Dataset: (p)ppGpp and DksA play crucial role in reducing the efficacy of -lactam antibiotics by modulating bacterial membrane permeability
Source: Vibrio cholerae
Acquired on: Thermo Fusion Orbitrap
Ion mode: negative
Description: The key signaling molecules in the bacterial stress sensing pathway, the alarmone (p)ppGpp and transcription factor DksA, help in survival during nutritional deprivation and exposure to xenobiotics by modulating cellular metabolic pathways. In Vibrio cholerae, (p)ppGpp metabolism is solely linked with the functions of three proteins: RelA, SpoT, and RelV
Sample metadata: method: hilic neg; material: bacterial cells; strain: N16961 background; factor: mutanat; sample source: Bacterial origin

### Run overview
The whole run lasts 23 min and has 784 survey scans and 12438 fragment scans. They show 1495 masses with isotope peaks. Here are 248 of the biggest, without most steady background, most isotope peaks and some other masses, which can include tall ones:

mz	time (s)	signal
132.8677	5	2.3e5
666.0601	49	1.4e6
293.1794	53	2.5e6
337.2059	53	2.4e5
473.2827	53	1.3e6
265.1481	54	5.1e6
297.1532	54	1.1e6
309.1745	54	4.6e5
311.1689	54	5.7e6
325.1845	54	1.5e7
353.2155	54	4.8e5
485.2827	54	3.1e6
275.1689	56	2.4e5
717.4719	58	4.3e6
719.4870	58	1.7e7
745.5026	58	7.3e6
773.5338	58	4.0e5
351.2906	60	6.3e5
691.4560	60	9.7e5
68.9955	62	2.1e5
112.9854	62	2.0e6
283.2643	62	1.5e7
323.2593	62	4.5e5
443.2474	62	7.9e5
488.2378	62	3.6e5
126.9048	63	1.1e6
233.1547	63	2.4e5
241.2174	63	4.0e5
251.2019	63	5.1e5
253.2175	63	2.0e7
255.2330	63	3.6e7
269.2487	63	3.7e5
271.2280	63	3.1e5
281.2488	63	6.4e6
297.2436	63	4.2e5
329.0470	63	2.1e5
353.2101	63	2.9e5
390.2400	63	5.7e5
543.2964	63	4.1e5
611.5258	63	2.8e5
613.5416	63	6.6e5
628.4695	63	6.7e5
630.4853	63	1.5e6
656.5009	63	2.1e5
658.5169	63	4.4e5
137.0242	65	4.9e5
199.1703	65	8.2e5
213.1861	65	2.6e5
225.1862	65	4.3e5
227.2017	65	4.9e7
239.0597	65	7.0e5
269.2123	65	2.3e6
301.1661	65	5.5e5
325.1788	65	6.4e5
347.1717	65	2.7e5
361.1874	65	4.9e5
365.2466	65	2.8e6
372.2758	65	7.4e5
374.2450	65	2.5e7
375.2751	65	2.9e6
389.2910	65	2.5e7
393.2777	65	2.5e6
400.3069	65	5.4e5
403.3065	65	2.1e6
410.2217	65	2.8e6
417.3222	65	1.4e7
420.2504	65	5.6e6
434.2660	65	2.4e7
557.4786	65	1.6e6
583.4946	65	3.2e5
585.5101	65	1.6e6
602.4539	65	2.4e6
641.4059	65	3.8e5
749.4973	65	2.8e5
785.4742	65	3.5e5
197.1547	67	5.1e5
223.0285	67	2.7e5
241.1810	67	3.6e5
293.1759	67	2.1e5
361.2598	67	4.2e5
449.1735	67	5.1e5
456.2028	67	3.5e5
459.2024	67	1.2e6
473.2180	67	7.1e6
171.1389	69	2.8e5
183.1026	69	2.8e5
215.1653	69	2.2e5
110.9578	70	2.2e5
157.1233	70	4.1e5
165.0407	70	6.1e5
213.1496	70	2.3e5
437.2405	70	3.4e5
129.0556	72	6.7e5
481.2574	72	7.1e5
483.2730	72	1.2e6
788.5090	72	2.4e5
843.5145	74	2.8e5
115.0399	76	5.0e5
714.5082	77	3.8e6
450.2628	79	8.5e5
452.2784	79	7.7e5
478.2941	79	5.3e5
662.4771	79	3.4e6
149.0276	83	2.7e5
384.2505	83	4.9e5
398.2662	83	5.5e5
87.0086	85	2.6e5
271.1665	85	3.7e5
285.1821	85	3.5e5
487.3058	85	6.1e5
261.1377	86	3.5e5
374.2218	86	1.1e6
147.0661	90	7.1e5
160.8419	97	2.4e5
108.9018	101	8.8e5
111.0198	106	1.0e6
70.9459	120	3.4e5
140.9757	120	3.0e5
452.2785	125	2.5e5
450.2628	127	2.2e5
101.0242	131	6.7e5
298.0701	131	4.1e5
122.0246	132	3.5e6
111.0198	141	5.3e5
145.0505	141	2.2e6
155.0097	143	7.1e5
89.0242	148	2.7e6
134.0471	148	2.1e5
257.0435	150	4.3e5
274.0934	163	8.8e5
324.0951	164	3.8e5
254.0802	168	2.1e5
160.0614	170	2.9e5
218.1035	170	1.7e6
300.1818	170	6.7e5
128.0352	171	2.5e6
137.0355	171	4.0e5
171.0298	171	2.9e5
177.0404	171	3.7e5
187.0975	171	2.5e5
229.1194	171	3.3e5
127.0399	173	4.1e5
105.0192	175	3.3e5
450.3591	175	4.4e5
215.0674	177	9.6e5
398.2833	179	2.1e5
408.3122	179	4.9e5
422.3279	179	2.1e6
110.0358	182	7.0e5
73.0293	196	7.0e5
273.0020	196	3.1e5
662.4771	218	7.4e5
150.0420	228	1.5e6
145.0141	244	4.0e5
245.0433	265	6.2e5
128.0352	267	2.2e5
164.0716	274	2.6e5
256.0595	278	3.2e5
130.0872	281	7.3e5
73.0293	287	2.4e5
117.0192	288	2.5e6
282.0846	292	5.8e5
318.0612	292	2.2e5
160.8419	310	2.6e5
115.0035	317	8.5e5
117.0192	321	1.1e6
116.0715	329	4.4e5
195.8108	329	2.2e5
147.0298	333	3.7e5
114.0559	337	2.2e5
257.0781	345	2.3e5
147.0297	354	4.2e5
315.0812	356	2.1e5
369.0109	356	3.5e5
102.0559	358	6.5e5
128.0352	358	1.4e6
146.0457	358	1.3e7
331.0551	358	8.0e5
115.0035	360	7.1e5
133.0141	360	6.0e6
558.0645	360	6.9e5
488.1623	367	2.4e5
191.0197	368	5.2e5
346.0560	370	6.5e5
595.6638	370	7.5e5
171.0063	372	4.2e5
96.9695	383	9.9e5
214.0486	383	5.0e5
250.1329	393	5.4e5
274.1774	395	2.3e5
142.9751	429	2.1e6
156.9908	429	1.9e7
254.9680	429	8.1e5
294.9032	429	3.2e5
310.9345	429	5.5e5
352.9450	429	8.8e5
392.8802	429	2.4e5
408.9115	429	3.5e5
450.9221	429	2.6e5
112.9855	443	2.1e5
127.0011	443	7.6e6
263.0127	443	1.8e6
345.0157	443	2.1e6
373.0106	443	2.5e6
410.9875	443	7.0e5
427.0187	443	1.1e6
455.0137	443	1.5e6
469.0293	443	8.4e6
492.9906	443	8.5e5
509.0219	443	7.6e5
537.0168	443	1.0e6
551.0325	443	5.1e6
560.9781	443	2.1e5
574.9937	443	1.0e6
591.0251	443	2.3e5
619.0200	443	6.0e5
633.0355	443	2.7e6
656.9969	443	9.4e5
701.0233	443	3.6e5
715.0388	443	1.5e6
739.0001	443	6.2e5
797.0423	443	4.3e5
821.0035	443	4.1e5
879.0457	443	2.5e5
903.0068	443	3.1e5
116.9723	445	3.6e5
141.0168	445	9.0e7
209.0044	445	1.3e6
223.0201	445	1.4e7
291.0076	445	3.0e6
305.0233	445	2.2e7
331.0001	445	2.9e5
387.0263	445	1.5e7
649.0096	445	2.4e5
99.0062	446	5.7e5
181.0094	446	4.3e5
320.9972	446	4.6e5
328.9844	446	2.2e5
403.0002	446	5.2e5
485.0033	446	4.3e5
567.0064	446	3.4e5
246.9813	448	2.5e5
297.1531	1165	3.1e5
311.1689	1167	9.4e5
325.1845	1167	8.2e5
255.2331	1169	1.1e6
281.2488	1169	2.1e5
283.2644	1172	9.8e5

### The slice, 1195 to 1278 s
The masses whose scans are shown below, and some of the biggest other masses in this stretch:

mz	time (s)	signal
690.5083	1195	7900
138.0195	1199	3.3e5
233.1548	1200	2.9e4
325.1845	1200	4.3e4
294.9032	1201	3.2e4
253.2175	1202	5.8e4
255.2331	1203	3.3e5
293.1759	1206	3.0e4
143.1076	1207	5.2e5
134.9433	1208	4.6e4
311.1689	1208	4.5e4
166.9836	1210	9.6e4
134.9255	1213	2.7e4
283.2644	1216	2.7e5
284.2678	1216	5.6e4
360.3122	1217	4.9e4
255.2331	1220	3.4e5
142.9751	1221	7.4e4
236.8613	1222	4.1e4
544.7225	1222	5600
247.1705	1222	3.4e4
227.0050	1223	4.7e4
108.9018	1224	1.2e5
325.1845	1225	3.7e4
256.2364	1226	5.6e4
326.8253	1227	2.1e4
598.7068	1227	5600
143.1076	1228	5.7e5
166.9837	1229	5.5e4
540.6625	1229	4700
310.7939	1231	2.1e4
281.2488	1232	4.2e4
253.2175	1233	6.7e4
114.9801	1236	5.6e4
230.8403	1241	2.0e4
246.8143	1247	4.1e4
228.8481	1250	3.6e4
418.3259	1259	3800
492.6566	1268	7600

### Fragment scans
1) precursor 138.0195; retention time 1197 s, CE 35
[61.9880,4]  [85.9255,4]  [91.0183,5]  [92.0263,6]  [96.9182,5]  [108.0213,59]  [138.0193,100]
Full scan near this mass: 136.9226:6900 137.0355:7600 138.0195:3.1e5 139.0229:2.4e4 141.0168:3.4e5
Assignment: Likely formula C6H5NO3 ([M-H]-, ion C6H4NO3-).

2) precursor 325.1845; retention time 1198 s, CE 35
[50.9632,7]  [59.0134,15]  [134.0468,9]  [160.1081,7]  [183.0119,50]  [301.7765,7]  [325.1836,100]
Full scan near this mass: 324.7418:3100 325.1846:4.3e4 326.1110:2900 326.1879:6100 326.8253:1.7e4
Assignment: Likely formula C18H30O3S ([M-H]-, ion C18H29O3S-). Confidence 0.93. Class: Benzene and substituted derivatives. A better scan would help confirm this.
Chance of each structure for C18H30O3S [M-H]-:
  0.15 4-dodecan-3-ylbenzenesulfonic acid, CCCCCCCCCC(CC)c1ccc(S(=O)(=O)O)cc1
  0.10 4-dodecan-2-ylbenzenesulfonic acid, CCCCCCCCCCC(C)c1ccc(S(=O)(=O)O)cc1
  0.10 Dodecylbenzenesulfonic acid, CCCCCCCCCCCCc1ccc(S(=O)(=O)O)cc1
  0.03 4-dodecan-4-ylbenzenesulfonic acid, CCCCCCCCC(CCC)c1ccc(S(=O)(=O)O)cc1
  0.03 4-dodecan-5-ylbenzenesulfonic acid, CCCCCCCC(CCCC)c1ccc(S(=O)(=O)O)cc1
  0.59 something else
Assigned peaks:
  59.0134 C2H3O2-
  183.0119 C8H7O3S-
  325.1836 C18H29O3S- precursor

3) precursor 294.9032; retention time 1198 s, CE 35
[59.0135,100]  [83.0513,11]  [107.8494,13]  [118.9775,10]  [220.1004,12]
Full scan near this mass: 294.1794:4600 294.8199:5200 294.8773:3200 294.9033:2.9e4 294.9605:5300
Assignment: Likely salt cluster ion: C4H6O8ClK2-. A better scan would help confirm this. Confidence 0.94.

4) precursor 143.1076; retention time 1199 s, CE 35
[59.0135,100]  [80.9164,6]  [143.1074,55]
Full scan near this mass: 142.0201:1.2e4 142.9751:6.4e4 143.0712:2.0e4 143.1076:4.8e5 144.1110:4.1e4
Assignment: Likely formula C8H16O2 ([M-H]-, ion C8H15O2-). Confidence 0.79.
Chance of each structure for C8H16O2 [M-H]-:
  0.33 octanoate, CCCCCCCC(=O)O
  0.04 Hexyl acetate, CCCCCCOC(C)=O
  0.63 something else
Assigned peaks:
  59.0135 C2H3O2- loss of C6H12
  143.1074 C8H15O2- precursor

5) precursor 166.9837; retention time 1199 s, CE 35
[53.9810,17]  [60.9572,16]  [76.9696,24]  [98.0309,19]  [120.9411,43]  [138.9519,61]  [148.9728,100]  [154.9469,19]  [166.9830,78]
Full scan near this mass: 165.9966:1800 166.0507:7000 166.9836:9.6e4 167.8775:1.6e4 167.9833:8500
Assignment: Reads as inorganic or metal-containing ion. Confidence 0.80.

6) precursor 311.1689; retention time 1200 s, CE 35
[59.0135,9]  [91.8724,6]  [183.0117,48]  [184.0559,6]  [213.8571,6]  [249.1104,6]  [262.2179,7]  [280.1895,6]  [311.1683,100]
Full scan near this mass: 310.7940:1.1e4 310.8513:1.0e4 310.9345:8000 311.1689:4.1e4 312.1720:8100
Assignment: Tentative composition C17H27O3S-. A better scan would help confirm this. Confidence 0.84.
Chance of each structure for C17H28O3S [M-H]-:
  0.06 4-undecan-3-ylbenzenesulfonic acid, CCCCCCCCC(CC)c1ccc(S(=O)(=O)O)cc1
  0.04 4-undecylbenzenesulfonic acid, CCCCCCCCCCCc1ccc(S(=O)(=O)O)cc1
  0.04 C11-LAS, CCCCCCC(CCCC)c1ccc(S(=O)(=O)O)cc1
  0.86 something else
Assigned peaks:
  59.0135 C2H3O2-
  183.0117 C8H7O3S-
  184.0559 C9H12O2S-•
  311.1683 C17H27O3S- precursor

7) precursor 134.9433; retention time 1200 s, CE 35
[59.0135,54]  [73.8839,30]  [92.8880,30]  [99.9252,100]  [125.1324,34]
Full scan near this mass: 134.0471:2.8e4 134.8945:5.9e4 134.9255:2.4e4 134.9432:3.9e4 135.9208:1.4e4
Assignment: Reads as inorganic or metal-containing ion. Confidence 0.65. The spectrum may be mixed.

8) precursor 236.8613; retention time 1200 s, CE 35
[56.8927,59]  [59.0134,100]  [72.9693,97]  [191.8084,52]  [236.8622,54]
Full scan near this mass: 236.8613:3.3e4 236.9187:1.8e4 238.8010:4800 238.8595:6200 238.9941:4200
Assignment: Reads as inorganic or metal-containing ion. Confidence 0.80.

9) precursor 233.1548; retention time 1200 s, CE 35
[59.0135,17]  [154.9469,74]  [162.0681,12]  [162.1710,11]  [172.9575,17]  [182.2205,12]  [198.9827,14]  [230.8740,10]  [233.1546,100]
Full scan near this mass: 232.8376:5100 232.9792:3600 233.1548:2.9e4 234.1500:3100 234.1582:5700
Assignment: The ion is C15H21O2-. A better scan would help confirm this. Some main peaks are unassigned, so the spectrum may be mixed.

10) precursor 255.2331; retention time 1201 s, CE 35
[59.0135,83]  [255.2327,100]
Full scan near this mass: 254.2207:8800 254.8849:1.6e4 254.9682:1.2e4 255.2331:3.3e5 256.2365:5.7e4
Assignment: Likely formula C16H32O2 ([M-H]-, ion C16H31O2-). Confidence 0.84.
Chance of each structure for C16H32O2 [M-H]-:
  0.13 Tetradecyl acetate, CCCCCCCCCCCCCCOC(C)=O
  0.05 tetradecan-2-yl acetate, CCCCCCCCCCCCC(C)OC(C)=O
  0.04 tetradecan-6-yl acetate, CCCCCCCCC(CCCCC)OC(C)=O
  0.04 tetradecan-7-yl acetate, CCCCCCCC(CCCCCC)OC(C)=O
  0.74 something else
Assigned peaks:
  59.0135 C2H3O2-
  255.2327 C16H31O2- precursor

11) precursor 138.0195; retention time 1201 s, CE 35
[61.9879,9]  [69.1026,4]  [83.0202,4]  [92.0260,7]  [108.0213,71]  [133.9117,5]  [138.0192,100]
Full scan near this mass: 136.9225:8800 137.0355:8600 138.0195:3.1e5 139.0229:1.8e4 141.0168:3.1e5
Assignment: The ion is C6H4NO3-.

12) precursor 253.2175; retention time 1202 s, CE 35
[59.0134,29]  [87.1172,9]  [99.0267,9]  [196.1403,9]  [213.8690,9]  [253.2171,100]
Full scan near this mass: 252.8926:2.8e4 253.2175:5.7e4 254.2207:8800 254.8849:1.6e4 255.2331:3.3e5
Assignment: The ion is C16H29O2-. Confidence 0.96.
Chance of each structure for C16H30O2 [M-H]-:
  0.25 11Z-Tetradecenyl acetate, CCC=CCCCCCCCCCCOC(C)=O
  0.75 something else
Assigned peaks:
  59.0134 C2H3O2-
  87.1172 C6H15-
  253.2171 C16H29O2- precursor

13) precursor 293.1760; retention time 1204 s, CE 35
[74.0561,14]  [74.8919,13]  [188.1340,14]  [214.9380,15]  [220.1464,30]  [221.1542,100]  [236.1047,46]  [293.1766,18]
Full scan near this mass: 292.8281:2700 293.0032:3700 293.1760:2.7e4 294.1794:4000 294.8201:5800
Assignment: The ion is C17H25O4-. Confidence 1.00.
Assigned peaks:
  220.1464 C14H20O2-•
  221.1542 C14H21O2- loss of C3H4O2
  236.1047 C13H16O4-•
  293.1766 C17H25O4- precursor

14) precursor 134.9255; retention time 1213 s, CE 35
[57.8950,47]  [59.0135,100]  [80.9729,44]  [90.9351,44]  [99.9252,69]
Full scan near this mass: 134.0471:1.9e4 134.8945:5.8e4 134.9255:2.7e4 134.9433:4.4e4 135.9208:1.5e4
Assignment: Reads as inorganic or metal-containing ion. Confidence 0.65. The spectrum may be mixed.

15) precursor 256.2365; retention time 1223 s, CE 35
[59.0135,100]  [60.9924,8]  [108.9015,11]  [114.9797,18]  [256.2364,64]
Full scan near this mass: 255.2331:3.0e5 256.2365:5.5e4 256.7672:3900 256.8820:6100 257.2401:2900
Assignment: Likely formula C16H32O2 ([M-H]-, ion C16H31O2-). Confidence 0.88. Class: Fatty Acyls. The selected precursor is its M+1 isotope peak.

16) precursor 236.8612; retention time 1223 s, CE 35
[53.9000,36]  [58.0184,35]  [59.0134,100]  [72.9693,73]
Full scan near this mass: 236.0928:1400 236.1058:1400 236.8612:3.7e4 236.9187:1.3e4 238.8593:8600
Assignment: Reads as inorganic or metal-containing ion. A better scan would help confirm this. Confidence 0.78.

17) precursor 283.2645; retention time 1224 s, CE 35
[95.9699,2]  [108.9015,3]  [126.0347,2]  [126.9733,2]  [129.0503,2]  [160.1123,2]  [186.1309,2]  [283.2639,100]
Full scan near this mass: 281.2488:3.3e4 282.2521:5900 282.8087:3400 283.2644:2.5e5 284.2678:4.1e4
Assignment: Tentative composition C18H35O2-.

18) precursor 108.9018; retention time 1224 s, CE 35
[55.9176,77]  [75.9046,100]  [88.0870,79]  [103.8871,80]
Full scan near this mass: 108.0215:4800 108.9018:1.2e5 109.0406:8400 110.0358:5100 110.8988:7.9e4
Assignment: Reads as inorganic or metal-containing ion. Confidence 0.65.

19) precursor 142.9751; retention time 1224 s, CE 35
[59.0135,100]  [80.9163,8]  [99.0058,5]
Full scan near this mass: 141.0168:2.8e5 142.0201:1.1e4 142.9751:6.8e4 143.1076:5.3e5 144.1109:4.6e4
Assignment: Tentative composition C2H4ClO5-. This ion alone may not settle the call. Confidence 0.69. The spectrum may be mixed.

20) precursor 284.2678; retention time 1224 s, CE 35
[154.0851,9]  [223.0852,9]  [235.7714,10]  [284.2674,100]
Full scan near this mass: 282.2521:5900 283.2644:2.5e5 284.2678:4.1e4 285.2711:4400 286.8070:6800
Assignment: Tentative composition C18H35O2-. The selected precursor is its M+1 isotope peak.

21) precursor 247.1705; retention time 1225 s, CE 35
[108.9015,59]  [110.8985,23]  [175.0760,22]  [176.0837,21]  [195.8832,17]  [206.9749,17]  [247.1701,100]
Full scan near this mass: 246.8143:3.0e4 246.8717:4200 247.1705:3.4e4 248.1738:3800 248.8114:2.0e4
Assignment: Tentative composition C16H23O2-. The spectrum may be mixed.

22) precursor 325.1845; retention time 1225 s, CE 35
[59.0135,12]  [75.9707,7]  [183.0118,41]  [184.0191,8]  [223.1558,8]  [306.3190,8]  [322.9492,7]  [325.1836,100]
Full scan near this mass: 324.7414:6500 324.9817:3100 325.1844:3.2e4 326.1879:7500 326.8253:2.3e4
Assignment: Likely formula C18H30O3S ([M-H]-, ion C18H29O3S-). Confidence 0.78. Class: Benzene and substituted derivatives.
Chance of each structure for C18H30O3S [M-H]-:
  0.14 4-dodecan-3-ylbenzenesulfonic acid, CCCCCCCCCC(CC)c1ccc(S(=O)(=O)O)cc1
  0.08 4-dodecan-2-ylbenzenesulfonic acid, CCCCCCCCCCC(C)c1ccc(S(=O)(=O)O)cc1
  0.06 Dodecylbenzenesulfonic acid, CCCCCCCCCCCCc1ccc(S(=O)(=O)O)cc1
  0.04 4-dodecan-4-ylbenzenesulfonic acid, CCCCCCCCC(CCC)c1ccc(S(=O)(=O)O)cc1
  0.04 4-dodecan-5-ylbenzenesulfonic acid, CCCCCCCC(CCCC)c1ccc(S(=O)(=O)O)cc1
  0.64 something else
Assigned peaks:
  59.0135 C2H3O2-
  183.0118 C8H7O3S-
  184.0191 C8H8O3S-•
  325.1836 C18H29O3S- precursor

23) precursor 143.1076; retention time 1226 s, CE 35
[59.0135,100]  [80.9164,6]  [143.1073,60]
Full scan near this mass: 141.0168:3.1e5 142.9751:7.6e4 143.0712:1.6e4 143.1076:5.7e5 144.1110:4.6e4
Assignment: Likely formula C8H16O2 ([M-H]-, ion C8H15O2-). Confidence 0.79.
Chance of each structure for C8H16O2 [M-H]-:
  0.33 octanoate, CCCCCCCC(=O)O
  0.04 Hexyl acetate, CCCCCCOC(C)=O
  0.63 something else
Assigned peaks:
  59.0135 C2H3O2- loss of C6H12
  143.1073 C8H15O2- precursor

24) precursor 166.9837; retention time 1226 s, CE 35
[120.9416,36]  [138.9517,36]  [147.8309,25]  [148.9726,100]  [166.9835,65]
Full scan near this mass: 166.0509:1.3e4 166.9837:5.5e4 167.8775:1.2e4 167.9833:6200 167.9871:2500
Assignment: Reads as inorganic or metal-containing ion. Confidence 0.65.

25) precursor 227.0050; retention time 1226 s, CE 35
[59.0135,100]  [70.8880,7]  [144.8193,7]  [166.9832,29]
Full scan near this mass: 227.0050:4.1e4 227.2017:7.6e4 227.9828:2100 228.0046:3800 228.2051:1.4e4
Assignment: Tentative composition C6H11O5S2-. A better scan would help confirm this. Confidence 0.68. The spectrum may be mixed.
Assigned peaks:
  59.0135 C2H3O2-
  166.9832 C4H7O3S2- loss of C2H4O2

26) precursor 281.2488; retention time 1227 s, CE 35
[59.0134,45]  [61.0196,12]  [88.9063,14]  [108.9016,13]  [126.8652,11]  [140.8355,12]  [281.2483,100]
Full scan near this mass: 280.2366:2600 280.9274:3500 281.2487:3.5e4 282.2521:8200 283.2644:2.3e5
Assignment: Tentative composition C18H33O2-. A better scan would help confirm this.

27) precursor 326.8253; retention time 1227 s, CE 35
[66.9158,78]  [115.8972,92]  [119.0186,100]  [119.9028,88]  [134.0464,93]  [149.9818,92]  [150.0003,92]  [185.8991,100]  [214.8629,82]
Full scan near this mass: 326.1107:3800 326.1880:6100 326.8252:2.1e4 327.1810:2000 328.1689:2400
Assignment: Reads as inorganic or metal-containing ion. Confidence 0.65.

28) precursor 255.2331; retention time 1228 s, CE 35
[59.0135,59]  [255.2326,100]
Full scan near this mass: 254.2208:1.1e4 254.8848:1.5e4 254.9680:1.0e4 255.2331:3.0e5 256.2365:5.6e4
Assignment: Likely formula C16H32O2 ([M-H]-, ion C16H31O2-). Confidence 0.77.
Chance of each structure for C16H32O2 [M-H]-:
  0.07 tetradecan-2-yl acetate, CCCCCCCCCCCCC(C)OC(C)=O
  0.07 Tetradecyl acetate, CCCCCCCCCCCCCCOC(C)=O
  0.05 tetradecan-6-yl acetate, CCCCCCCCC(CCCCC)OC(C)=O
  0.05 tetradecan-7-yl acetate, CCCCCCCC(CCCCCC)OC(C)=O
  0.76 something else
Assigned peaks:
  59.0135 C2H3O2-
  255.2326 C16H31O2- precursor

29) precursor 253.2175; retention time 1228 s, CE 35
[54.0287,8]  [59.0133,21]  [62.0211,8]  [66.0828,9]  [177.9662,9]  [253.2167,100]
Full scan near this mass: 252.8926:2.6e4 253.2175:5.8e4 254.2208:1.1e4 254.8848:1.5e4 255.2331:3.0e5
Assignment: Tentative composition C16H29O2-. A better scan would help confirm this.

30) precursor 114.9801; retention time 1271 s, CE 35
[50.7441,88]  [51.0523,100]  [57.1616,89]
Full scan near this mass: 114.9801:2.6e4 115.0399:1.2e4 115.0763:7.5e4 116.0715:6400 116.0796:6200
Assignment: Tentative composition CH4ClO4-. This ion alone may not settle the call. Some main peaks are unassigned, so the spectrum may be mixed. The spectrum may be mixed.

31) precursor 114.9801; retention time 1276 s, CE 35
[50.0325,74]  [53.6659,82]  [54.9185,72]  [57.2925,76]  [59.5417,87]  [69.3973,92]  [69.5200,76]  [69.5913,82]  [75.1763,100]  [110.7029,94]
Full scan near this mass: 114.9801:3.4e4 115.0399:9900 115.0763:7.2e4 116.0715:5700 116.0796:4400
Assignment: Tentative composition CH4ClO4-. This ion alone may not settle the call. Some main peaks are unassigned, so the spectrum may be mixed. The spectrum may be mixed.

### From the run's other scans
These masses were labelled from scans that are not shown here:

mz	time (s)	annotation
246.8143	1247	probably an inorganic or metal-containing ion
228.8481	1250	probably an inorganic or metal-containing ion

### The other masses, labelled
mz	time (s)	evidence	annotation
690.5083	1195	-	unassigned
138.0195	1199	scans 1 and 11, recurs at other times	probably C6H5NO3 [M-H]- (perhaps background, or a peak's tail)
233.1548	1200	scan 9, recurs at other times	probably C15H21O2- (the spectrum may be mixed) (perhaps background, or a peak's tail)
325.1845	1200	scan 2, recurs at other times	probably C18H30O3S [M-H]- (perhaps background, or a peak's tail)
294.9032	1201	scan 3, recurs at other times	probably a salt cluster ion (perhaps background, or a peak's tail)
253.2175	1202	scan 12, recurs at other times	C16H29O2- (perhaps background, or a peak's tail)
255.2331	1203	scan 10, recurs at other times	probably C16H32O2 [M-H]- (perhaps background, or a peak's tail)
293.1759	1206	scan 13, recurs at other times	C17H25O4- (perhaps background, or a peak's tail)
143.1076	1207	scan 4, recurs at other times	probably C8H16O2 [M-H]- (perhaps background, or a peak's tail)
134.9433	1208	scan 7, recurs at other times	probably an inorganic or metal-containing ion (perhaps background, or a peak's tail)
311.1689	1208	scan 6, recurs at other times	tentatively C17H27O3S- (perhaps background, or a peak's tail)
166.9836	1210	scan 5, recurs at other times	probably an inorganic or metal-containing ion (perhaps background, or a peak's tail)
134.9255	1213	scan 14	probably an inorganic or metal-containing ion
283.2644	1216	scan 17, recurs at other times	tentatively C18H35O2- (perhaps background, or a peak's tail)
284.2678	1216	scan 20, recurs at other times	perhaps an isotope peak of C18H35O2- (perhaps background, or a peak's tail)
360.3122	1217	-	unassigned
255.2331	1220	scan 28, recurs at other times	probably C16H32O2 [M-H]- (perhaps background, or a peak's tail)
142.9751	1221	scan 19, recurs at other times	tentatively C2H4ClO5- (the spectrum may be mixed) (perhaps background, or a peak's tail)
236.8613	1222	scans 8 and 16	probably an inorganic or metal-containing ion
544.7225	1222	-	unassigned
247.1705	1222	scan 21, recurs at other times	tentatively C16H23O2- (the spectrum may be mixed) (perhaps background, or a peak's tail)
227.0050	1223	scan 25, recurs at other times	tentatively C6H11O5S2- (the spectrum may be mixed) (perhaps background, or a peak's tail)
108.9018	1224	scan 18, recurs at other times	probably an inorganic or metal-containing ion (perhaps background, or a peak's tail)
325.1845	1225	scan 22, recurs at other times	probably C18H30O3S [M-H]- (perhaps background, or a peak's tail)
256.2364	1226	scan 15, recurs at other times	perhaps an isotope peak of C16H31O2- (perhaps background, or a peak's tail)
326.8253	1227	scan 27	probably an inorganic or metal-containing ion
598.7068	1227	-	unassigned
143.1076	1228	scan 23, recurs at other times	probably C8H16O2 [M-H]- (perhaps background, or a peak's tail)
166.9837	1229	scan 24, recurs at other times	probably an inorganic or metal-containing ion (perhaps background, or a peak's tail)
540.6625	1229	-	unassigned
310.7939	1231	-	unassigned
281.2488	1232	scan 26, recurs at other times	tentatively C18H33O2- (perhaps background, or a peak's tail)
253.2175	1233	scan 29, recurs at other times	tentatively C16H29O2- (perhaps background, or a peak's tail)
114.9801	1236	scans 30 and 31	tentatively CH4ClO4- (the spectrum may be mixed)
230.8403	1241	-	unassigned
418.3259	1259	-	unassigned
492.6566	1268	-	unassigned